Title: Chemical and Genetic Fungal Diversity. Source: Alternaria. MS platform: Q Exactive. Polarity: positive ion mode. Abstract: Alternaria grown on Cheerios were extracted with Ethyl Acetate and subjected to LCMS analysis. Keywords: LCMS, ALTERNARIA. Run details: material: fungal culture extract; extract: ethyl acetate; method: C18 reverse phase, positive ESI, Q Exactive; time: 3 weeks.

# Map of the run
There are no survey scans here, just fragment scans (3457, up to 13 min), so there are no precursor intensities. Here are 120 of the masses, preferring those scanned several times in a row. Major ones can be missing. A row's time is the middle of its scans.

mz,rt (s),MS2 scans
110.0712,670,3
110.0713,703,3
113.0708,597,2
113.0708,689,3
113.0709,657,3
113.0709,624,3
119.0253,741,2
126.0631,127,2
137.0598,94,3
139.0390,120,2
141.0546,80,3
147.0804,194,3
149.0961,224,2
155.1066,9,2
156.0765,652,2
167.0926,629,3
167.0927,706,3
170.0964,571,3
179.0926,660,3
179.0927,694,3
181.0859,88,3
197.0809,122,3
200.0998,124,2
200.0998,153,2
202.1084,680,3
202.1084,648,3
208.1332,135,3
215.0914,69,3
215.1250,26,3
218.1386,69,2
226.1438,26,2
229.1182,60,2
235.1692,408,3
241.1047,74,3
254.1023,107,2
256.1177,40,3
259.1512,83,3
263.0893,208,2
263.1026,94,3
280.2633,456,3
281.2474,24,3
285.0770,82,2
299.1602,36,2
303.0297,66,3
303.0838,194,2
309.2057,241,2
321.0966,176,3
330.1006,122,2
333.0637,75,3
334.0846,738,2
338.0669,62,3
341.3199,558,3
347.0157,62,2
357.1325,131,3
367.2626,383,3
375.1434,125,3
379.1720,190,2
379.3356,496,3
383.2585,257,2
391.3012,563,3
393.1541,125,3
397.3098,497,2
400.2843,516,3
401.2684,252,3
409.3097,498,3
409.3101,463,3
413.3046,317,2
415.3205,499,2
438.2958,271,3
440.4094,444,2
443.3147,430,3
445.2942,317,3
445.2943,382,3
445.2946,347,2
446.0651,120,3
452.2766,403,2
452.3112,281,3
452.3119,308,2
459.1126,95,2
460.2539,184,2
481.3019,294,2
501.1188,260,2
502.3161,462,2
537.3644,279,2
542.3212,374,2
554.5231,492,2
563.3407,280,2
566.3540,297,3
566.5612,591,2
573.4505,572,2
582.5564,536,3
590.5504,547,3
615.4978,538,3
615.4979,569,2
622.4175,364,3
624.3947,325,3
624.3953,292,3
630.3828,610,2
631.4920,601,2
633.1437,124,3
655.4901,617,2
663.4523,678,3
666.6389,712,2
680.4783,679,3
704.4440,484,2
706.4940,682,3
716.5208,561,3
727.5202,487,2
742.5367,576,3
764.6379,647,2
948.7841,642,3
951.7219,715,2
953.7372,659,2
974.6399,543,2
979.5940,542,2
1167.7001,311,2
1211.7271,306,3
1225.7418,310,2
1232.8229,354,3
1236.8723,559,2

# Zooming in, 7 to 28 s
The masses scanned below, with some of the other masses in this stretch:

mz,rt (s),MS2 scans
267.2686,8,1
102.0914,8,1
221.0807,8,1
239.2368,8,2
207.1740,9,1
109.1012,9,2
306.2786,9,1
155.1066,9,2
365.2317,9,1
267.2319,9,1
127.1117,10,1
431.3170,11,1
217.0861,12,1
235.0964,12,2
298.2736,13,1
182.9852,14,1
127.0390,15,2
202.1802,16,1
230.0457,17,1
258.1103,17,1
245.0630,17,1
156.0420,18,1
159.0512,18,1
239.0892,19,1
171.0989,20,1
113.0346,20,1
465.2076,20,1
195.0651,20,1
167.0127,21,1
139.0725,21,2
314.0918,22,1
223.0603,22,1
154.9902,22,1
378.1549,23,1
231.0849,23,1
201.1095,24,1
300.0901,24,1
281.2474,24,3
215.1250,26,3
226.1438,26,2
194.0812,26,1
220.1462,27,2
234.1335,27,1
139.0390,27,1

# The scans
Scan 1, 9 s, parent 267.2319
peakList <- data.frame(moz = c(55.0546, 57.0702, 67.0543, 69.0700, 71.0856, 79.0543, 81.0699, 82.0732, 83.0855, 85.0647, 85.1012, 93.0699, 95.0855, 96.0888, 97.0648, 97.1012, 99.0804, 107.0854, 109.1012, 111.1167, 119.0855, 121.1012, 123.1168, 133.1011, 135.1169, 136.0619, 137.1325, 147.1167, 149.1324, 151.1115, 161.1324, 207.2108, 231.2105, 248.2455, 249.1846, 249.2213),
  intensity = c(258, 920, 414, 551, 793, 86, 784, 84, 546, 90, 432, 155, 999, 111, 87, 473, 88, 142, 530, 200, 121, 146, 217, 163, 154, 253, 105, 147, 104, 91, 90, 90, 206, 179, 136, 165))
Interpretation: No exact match. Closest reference: FA 18:1 ([M+H]+ 283.2632), shifted by -16.0313 (-CH4). (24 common, 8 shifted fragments) That gives C17H30O2 ([M+H]+). Treat the relationship as a lead only.
Peak formulas, by exact mass: 249.2213 C17H29O+ loss of H2O; 231.2105 C17H27+ loss of 2 H2O; 151.1115 C10H15O+ loss of C7H16O; 149.1324 C11H17+ loss of C6H14O2; 137.1325 C10H17+ loss of C7H14O2; 135.1169 C10H15+ loss of C7H16O2; 133.1011 C10H13+; 123.1168 C9H15+ loss of C8H16O2; 121.1012 C9H13+ loss of C8H18O2; 119.0855 C9H11+; 111.1167 C8H15+ loss of C9H16O2; 109.1012 C8H13+ loss of C9H18O2; 107.0854 C8H11+ loss of C9H20O2; 99.0804 C6H11O+ loss of C11H20O; 97.1012 C7H13+ loss of C10H18O2; 97.0648 C6H9O+ loss of C11H22O; 95.0855 C7H11+ loss of C10H20O2; 93.0699 C7H9+ loss of C10H22O2; 85.1012 C6H13+ loss of C11H18O2; 85.0647 C5H9O+ loss of C12H22O; 83.0855 C6H11+ loss of C11H20O2; 81.0699 C6H9+ loss of C11H22O2; 79.0543 C6H7+ loss of C11H24O2; 71.0856 C5H11+ loss of C12H20O2; 69.0700 C5H9+ loss of C12H22O2; 67.0543 C5H7+; 57.0702 C4H9+; 55.0546 C4H7+

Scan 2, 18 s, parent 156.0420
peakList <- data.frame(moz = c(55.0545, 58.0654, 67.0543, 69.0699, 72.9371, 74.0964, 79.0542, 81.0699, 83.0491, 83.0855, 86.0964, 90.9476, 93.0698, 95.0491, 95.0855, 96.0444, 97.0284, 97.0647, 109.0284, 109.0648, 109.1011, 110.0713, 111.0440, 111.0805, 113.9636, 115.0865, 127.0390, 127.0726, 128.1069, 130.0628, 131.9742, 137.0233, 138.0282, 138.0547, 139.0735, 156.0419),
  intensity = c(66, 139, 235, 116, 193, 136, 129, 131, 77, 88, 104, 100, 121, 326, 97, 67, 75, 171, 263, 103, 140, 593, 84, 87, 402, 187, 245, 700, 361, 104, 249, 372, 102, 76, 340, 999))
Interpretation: Neutral losses: H3PO4 to 58.0654. Fragments with one fitting formula: 127.0390 C6H7O3+, 111.0440 C6H7O2+, 109.0284 C6H5O2+, 97.0284 C5H5O2+, 95.0491 C6H7O+, 83.0491 C5H7O+, 79.0542 C6H7+, 58.0654 C3H8N+. No confident formula. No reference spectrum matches.

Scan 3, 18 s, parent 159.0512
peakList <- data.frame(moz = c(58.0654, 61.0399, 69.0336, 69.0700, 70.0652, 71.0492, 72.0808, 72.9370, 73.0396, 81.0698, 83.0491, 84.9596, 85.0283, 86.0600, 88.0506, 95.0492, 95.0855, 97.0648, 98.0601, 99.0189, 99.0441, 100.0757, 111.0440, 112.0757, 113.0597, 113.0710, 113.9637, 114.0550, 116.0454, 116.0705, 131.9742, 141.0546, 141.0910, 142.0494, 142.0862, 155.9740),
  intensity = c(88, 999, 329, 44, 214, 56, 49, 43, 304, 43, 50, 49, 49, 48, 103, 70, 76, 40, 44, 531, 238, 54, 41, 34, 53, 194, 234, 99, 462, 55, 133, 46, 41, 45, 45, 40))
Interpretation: C4H7N4O3+; most likely C4H6N4O3 as [M+H]+. No structure assigned.
Peak formulas, by exact mass: 116.0454 C3H6N3O2+ loss of HNCO; 99.0189 C3H3N2O2+ loss of CH4N2O; 73.0396 C2H5N2O+ loss of C2H2N2O2
Chance of each structure for C4H6N4O3 [M+H]+: Allantoin, NC(=O)NC1N=C(O)N=C1O, p=0.46; 6-amino-5-nitroso-1,3-diazinane-2,4-dione, NC1NC(=O)NC(=O)C1N=O, p=0.06; (5-hydroxy-2-oxo-1H-imidazol-3-yl)urea, NC(=O)Nn1cc(O)[nH]c1=O, p=0.04; not listed, p=0.44

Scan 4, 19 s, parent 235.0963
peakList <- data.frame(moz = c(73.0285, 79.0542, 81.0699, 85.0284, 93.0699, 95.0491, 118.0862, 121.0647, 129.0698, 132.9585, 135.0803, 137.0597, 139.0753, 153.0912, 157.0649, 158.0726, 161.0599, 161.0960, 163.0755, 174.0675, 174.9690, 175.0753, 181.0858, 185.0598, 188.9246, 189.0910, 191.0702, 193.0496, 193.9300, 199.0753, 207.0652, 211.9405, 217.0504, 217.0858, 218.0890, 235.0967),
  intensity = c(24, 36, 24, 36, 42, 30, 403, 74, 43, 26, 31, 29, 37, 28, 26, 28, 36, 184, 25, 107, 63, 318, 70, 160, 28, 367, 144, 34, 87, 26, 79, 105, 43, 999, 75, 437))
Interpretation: C13H15O4+; most likely C13H14O4 as [M+H]+. No structure assigned.
Peak formulas, by exact mass: 235.0967 precursor; 217.0858 C13H13O3+ loss of H2O; 207.0652 C11H11O4+ loss of C2H4; 191.0702 C11H11O3+ loss of C2H4O; 189.0910 C12H13O2+ loss of CH2O2; 185.0598 C12H9O2+; 181.0858 C10H13O3+ loss of C3H2O; 175.0753 C11H11O2+ loss of C2H4O2; 174.0675 C11H10O2+•; 161.0960 C11H13O+ loss of C2H2O3; 129.0698 C10H9+ loss of C3H6O4; 121.0647 C8H9O+ loss of C5H6O3; 93.0699 C7H9+ loss of C6H6O4

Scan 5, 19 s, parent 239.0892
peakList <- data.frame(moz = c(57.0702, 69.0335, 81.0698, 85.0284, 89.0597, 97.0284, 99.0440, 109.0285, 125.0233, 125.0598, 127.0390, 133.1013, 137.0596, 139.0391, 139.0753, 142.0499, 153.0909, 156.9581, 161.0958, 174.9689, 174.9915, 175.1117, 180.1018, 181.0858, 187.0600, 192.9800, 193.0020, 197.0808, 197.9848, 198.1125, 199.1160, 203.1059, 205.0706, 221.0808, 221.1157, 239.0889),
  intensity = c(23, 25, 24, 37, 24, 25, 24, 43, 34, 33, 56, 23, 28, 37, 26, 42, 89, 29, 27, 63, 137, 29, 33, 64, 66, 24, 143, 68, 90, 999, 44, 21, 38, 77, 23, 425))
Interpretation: Ion formula probably C10H16NaO5+. This ion alone may not settle the call. Much of the strong signal is not assigned to this ion.

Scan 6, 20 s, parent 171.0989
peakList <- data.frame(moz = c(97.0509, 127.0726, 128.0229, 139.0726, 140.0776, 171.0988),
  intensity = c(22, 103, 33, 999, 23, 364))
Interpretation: [M+H]+ of C5H10N6O, probably 2-N-(methoxymethyl)-1,3,5-triazine-2,4,6-triamine, COCNc1nc(N)nc(N)n1. Likely class: Triazines.
Chance of each structure for C5H10N6O [M+H]+: 2-N-(methoxymethyl)-1,3,5-triazine-2,4,6-triamine, COCNc1nc(N)nc(N)n1, p=0.73; not listed, p=0.27

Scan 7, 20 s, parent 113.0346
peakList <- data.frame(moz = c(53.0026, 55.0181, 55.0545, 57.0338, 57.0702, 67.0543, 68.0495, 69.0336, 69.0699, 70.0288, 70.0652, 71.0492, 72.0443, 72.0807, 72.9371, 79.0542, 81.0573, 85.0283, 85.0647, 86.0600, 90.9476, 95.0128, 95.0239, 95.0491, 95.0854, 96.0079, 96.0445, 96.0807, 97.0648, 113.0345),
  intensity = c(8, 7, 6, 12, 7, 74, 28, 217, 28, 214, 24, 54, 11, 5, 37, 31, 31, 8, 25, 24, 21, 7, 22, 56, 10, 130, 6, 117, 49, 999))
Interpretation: Ion formula C4H5N2O2+; adduct and structure open.

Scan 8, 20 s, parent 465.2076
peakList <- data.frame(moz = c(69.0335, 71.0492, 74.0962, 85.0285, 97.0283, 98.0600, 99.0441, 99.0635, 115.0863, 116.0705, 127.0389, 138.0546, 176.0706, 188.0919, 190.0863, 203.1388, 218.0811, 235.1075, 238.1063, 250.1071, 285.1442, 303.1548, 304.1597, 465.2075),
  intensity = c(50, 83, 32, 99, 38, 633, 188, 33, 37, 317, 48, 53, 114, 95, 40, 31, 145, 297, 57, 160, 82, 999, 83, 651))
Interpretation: [M+H]+ of C19H32N2O11; a weak lead is COC1=C(NC(CCC(N)=O)COC2OC(CO)C(O)C(O)C2O)CC(O)(CO)CC1=O or something close to it.
Peak formulas, by exact mass: 465.2075 precursor; 303.1548 C13H23N2O6+ loss of C6H10O5; 285.1442 C13H21N2O5+ loss of C6H12O6; 250.1071 C13H16NO4+; 235.1075 C12H15N2O3+; 218.0811 C12H12NO3+; 188.0919 C8H14NO4+; 176.0706 C10H10NO2+; 138.0546 C7H8NO2+; 127.0389 C6H7O3+; 116.0705 C5H10NO2+; 99.0441 C5H7O2+; 98.0600 C5H8NO+; 85.0285 C4H5O2+; 71.0492 C4H7O+; 69.0335 C4H5O+
Chance of each structure for C19H32N2O11 [M+H]+: COC1=C(NC(CCC(N)=O)COC2OC(CO)C(O)C(O)C2O)CC(O)(CO)CC1=O, p=0.26; COC1=C(NC(CCC(N)=O)COC2C(CO)OC(O)C(O)C2O)CC(O)(CO)CC1=O, p=0.13; not listed, p=0.61

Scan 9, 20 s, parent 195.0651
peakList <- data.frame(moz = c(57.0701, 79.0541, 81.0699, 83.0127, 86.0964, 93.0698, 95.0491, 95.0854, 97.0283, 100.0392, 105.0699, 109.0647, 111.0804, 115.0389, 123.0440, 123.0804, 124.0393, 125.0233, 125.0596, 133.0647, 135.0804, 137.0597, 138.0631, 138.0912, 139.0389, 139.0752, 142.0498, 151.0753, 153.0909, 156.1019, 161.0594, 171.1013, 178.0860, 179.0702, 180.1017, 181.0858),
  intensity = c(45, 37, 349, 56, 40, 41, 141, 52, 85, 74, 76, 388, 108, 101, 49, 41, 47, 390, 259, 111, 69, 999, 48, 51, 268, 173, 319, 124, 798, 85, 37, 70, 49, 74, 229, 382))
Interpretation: C10H11O4+; most likely C10H10O4 as [M+H]+. No structure assigned.
Peak formulas, by exact mass: 151.0753 C9H11O2+ loss of CO2; 139.0752 C8H11O2+ loss of C2O2; 139.0389 C7H7O3+ loss of C3H4O; 137.0597 C8H9O2+ loss of C2H2O2; 133.0647 C9H9O+ loss of CH2O3; 125.0596 C7H9O2+ loss of C3H2O2; 125.0233 C6H5O3+ loss of C4H6O; 123.0804 C8H11O+ loss of C2O3; 123.0440 C7H7O2+ loss of C3H4O2; 115.0389 C5H7O3+ loss of C5H4O; 111.0804 C7H11O+ loss of C3O3; 109.0647 C7H9O+ loss of C3H2O3; 105.0699 C8H9+ loss of C2H2O4; 97.0283 C5H5O2+ loss of C5H6O2; 95.0854 C7H11+ loss of C3O4; 95.0491 C6H7O+ loss of C4H4O3; 93.0698 C7H9+ loss of C3H2O4; 83.0127 C4H3O2+ loss of C6H8O2; 81.0699 C6H9+ loss of C4H2O4

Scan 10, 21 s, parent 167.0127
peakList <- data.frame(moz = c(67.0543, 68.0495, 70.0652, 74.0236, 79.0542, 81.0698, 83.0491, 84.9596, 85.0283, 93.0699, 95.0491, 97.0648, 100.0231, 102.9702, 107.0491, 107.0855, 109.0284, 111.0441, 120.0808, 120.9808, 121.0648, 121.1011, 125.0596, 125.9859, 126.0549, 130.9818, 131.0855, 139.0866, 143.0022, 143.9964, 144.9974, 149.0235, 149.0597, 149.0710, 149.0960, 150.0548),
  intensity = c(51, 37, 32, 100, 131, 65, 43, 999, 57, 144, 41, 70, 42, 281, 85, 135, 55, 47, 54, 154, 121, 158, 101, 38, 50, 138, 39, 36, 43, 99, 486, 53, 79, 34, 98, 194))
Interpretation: Likely inorganic or metal-containing ion. This scan alone may not settle the call.

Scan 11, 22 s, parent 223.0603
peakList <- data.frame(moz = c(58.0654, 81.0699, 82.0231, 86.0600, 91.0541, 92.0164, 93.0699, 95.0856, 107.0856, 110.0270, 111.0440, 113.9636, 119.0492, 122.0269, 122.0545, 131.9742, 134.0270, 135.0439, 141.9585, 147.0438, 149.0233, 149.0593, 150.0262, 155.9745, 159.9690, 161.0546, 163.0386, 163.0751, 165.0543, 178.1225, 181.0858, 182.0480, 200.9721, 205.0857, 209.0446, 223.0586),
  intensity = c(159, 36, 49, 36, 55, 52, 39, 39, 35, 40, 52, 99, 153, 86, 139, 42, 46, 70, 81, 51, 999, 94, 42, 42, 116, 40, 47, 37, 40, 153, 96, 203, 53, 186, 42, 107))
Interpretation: C11H11O5+; most likely C11H10O5 as [M+H]+. No structure assigned.
Peak formulas, by exact mass: 223.0586 precursor; 209.0446 C10H9O5+ loss of CH2; 163.0386 C9H7O3+ loss of C2H4O2; 149.0593 C9H9O2+ loss of C2H2O3; 149.0233 C8H5O3+ loss of C3H6O2; 147.0438 C9H7O2+ loss of C2H4O3; 135.0439 C8H7O2+ loss of C3H4O3; 119.0492 C8H7O+ loss of C3H4O4; 111.0440 C6H7O2+ loss of C5H4O3; 91.0541 C7H7+ loss of C4H4O5
Chance of each structure for C11H10O5 [M+H]+: 2-Succinylbenzoate, O=C(O)CCC(=O)c1ccccc1C(=O)O, p=0.08; 3-(1,3-benzodioxol-5-yl)-2-oxobutanoic acid, CC(C(=O)C(=O)O)c1ccc2c(c1)OCO2, p=0.04; 3-(1,3-benzodioxol-5-yl)-2-methyl-3-oxopropanoic acid, CC(C(=O)O)C(=O)c1ccc2c(c1)OCO2, p=0.04; ethyl 2-(1,3-benzodioxol-5-yl)-2-oxoacetate, CCOC(=O)C(=O)c1ccc2c(c1)OCO2, p=0.04; not listed, p=0.80

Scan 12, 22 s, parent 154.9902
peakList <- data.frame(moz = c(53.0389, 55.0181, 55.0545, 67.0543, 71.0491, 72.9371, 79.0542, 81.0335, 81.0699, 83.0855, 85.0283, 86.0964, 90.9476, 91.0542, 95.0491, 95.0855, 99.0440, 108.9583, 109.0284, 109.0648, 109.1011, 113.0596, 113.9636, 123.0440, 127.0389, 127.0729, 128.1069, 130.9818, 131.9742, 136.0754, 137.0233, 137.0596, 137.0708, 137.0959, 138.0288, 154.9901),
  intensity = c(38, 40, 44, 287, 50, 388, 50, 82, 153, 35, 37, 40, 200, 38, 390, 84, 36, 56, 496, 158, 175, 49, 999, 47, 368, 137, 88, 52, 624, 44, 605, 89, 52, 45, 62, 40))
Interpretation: Probably not a sample metabolite as such: iron adduct ion, FeC4H7N2O+.

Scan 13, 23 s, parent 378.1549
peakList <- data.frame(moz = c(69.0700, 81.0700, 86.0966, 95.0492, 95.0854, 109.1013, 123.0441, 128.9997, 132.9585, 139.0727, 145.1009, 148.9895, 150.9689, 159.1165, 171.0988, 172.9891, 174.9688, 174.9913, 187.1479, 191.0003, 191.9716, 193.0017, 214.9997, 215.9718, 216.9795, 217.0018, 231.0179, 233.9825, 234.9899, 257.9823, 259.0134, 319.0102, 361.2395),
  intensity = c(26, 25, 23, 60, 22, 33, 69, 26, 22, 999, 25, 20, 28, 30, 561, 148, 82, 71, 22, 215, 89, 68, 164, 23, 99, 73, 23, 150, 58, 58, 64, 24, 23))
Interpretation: Fragments with one fitting formula: 123.0441 C7H7O2+, 95.0492 C6H7O+. No confident formula. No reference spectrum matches.

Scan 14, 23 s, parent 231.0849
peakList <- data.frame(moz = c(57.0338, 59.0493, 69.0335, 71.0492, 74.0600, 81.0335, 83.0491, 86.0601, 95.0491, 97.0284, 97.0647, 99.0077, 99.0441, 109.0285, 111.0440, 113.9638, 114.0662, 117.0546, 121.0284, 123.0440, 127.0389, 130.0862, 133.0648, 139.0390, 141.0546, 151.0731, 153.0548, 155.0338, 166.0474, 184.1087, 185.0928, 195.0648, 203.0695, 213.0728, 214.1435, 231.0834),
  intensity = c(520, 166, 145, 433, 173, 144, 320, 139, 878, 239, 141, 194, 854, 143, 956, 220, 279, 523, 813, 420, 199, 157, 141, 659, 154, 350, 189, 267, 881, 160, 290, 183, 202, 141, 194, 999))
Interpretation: Neutral losses: 2 H2O to 195.0648. Fragments with one fitting formula: 155.0338 C7H7O4+, 153.0548 C8H9O3+, 141.0546 C7H9O3+, 139.0390 C7H7O3+, 127.0389 C6H7O3+, 123.0440 C7H7O2+, 117.0546 C5H9O3+, 114.0662 C4H8N3O+, 111.0440 C6H7O2+, 109.0285 C6H5O2+, 99.0441 C5H7O2+, 99.0077 C4H3O3+, 97.0647 C6H9O+, 97.0284 C5H5O2+, 95.0491 C6H7O+, 86.0601 C4H8NO+, 83.0491 C5H7O+, 81.0335 C5H5O+, 74.0600 C3H8NO+, 71.0492 C4H7O+, 69.0335 C4H5O+, 59.0493 C3H7O+, 57.0338 C3H5O+. No confident formula. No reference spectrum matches.

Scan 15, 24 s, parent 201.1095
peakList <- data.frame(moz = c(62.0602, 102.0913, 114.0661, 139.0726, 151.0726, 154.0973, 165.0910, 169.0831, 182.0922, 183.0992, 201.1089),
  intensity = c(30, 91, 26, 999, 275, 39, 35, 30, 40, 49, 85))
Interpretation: C6H13N6O2+; most likely C6H12N6O2 as [M+H]+. No structure assigned.
Peak formulas, by exact mass: 201.1089 precursor; 183.0992 C6H11N6O+ loss of H2O
Chance of each structure for C6H12N6O2 [M+H]+: COCNc1nc(N)nc(NCO)n1, p=0.24; not listed, p=0.76

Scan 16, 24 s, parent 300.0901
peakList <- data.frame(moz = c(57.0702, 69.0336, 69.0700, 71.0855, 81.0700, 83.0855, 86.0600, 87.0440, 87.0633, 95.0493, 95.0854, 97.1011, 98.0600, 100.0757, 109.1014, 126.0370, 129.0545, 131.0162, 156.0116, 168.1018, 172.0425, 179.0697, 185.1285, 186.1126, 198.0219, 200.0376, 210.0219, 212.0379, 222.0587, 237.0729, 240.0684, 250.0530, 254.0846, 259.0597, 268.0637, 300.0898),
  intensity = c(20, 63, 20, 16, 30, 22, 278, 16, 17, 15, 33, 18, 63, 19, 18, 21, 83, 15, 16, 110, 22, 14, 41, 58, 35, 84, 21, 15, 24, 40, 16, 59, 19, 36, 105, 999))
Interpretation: Neutral losses: CH4O to 268.0637. Formula candidates: C13H18NO5S+ 0.84. The first would be C13H17NO5S as [M+H]+. Under C13H18NO5S+: fragment formulas: 268.0637 C12H14NO4S+, 254.0846 C12H16NO3S+, 250.0530 C12H12NO3S+, 240.0684 C11H14NO3S+, 222.0587 C11H12NO2S+, 212.0379 C9H10NO3S+, 210.0219 C9H8NO3S+, 200.0376 C8H10NO3S+, 198.0219 C8H8NO3S+, 186.1126 C9H16NO3+, 179.0697 C10H11O3+, 172.0425 C7H10NO2S+, 168.1018 C9H14NO2+, 156.0116 C6H6NO2S+, 131.0162 C5H7O2S+, 129.0545 C6H9O3+, 126.0370 C6H8NS+, 109.1014 C8H13+, 100.0757 C5H10NO+, 98.0600 C5H8NO+, 97.1011 C7H13+, 95.0854 C7H11+, 95.0493 C6H7O+, 87.0440 C4H7O2+, 86.0600 C4H8NO+, 83.0855 C6H11+, 81.0700 C6H9+, 71.0855 C5H11+, 69.0700 C5H9+, 69.0336 C4H5O+, 57.0702 C4H9+. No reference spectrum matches.

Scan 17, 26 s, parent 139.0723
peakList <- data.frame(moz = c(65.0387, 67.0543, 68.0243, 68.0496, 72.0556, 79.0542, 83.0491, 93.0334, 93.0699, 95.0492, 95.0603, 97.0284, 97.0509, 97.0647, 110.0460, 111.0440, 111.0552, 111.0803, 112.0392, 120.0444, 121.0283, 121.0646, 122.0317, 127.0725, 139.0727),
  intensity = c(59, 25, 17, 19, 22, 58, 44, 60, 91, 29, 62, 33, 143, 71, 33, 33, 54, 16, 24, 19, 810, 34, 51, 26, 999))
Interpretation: Ion formula probably C4H7N6+. This scan alone may not settle the call.

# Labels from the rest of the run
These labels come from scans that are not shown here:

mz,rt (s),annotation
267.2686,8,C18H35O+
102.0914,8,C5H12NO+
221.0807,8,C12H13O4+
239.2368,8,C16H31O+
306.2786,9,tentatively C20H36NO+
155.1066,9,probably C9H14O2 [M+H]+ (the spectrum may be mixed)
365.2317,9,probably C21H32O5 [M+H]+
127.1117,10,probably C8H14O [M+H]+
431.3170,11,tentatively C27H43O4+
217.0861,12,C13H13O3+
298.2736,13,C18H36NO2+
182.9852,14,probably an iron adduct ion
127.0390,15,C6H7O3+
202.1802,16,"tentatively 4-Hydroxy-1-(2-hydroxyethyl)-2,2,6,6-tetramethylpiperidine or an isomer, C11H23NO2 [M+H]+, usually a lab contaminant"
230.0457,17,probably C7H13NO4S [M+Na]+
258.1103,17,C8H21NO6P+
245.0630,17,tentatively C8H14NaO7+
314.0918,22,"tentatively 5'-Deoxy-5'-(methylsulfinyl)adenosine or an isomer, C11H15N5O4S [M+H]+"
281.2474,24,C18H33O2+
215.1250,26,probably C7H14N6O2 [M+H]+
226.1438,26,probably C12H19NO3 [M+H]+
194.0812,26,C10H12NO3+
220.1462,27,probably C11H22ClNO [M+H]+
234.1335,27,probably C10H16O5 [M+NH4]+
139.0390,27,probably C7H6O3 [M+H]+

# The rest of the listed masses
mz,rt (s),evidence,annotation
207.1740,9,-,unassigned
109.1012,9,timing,probably [M+H-H2O]+ of the molecule that gives 127.1117 (C8H14O)
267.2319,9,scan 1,probably C17H30O2 [M+H]+
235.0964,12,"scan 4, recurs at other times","probably C13H14O4 [M+H]+ (perhaps background, or a peak's tail)"
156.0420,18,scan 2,unassigned
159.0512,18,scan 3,probably C4H6N4O3 [M+H]+
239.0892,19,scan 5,tentatively C10H16NaO5+ (the spectrum may be mixed)
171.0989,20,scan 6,"likely 2-N-(methoxymethyl)-1,3,5-triazine-2,4,6-triamine, C5H10N6O [M+H]+"
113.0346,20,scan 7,probably C4H5N2O2+
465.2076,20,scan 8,"tentatively COC1=C(NC(CCC(N)=O)COC2OC(CO)C(O)C(O)C2O)CC(O)(CO)CC1=O or an isomer, C19H32N2O11 [M+H]+"
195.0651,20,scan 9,probably C10H10O4 [M+H]+
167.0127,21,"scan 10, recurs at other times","probably an inorganic or metal-containing ion (perhaps background, or a peak's tail)"
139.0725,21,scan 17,tentatively C4H7N6+
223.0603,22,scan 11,probably C11H10O5 [M+H]+
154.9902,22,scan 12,probably an iron adduct ion
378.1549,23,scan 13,unassigned
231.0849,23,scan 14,unassigned
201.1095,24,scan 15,probably C6H12N6O2 [M+H]+
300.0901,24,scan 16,unassigned

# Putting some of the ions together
- At 10 s, 2 masses probably come from one molecule, C8H14O: 127.1117 [M+H]+ and 109.1012 [M+H-H2O]+.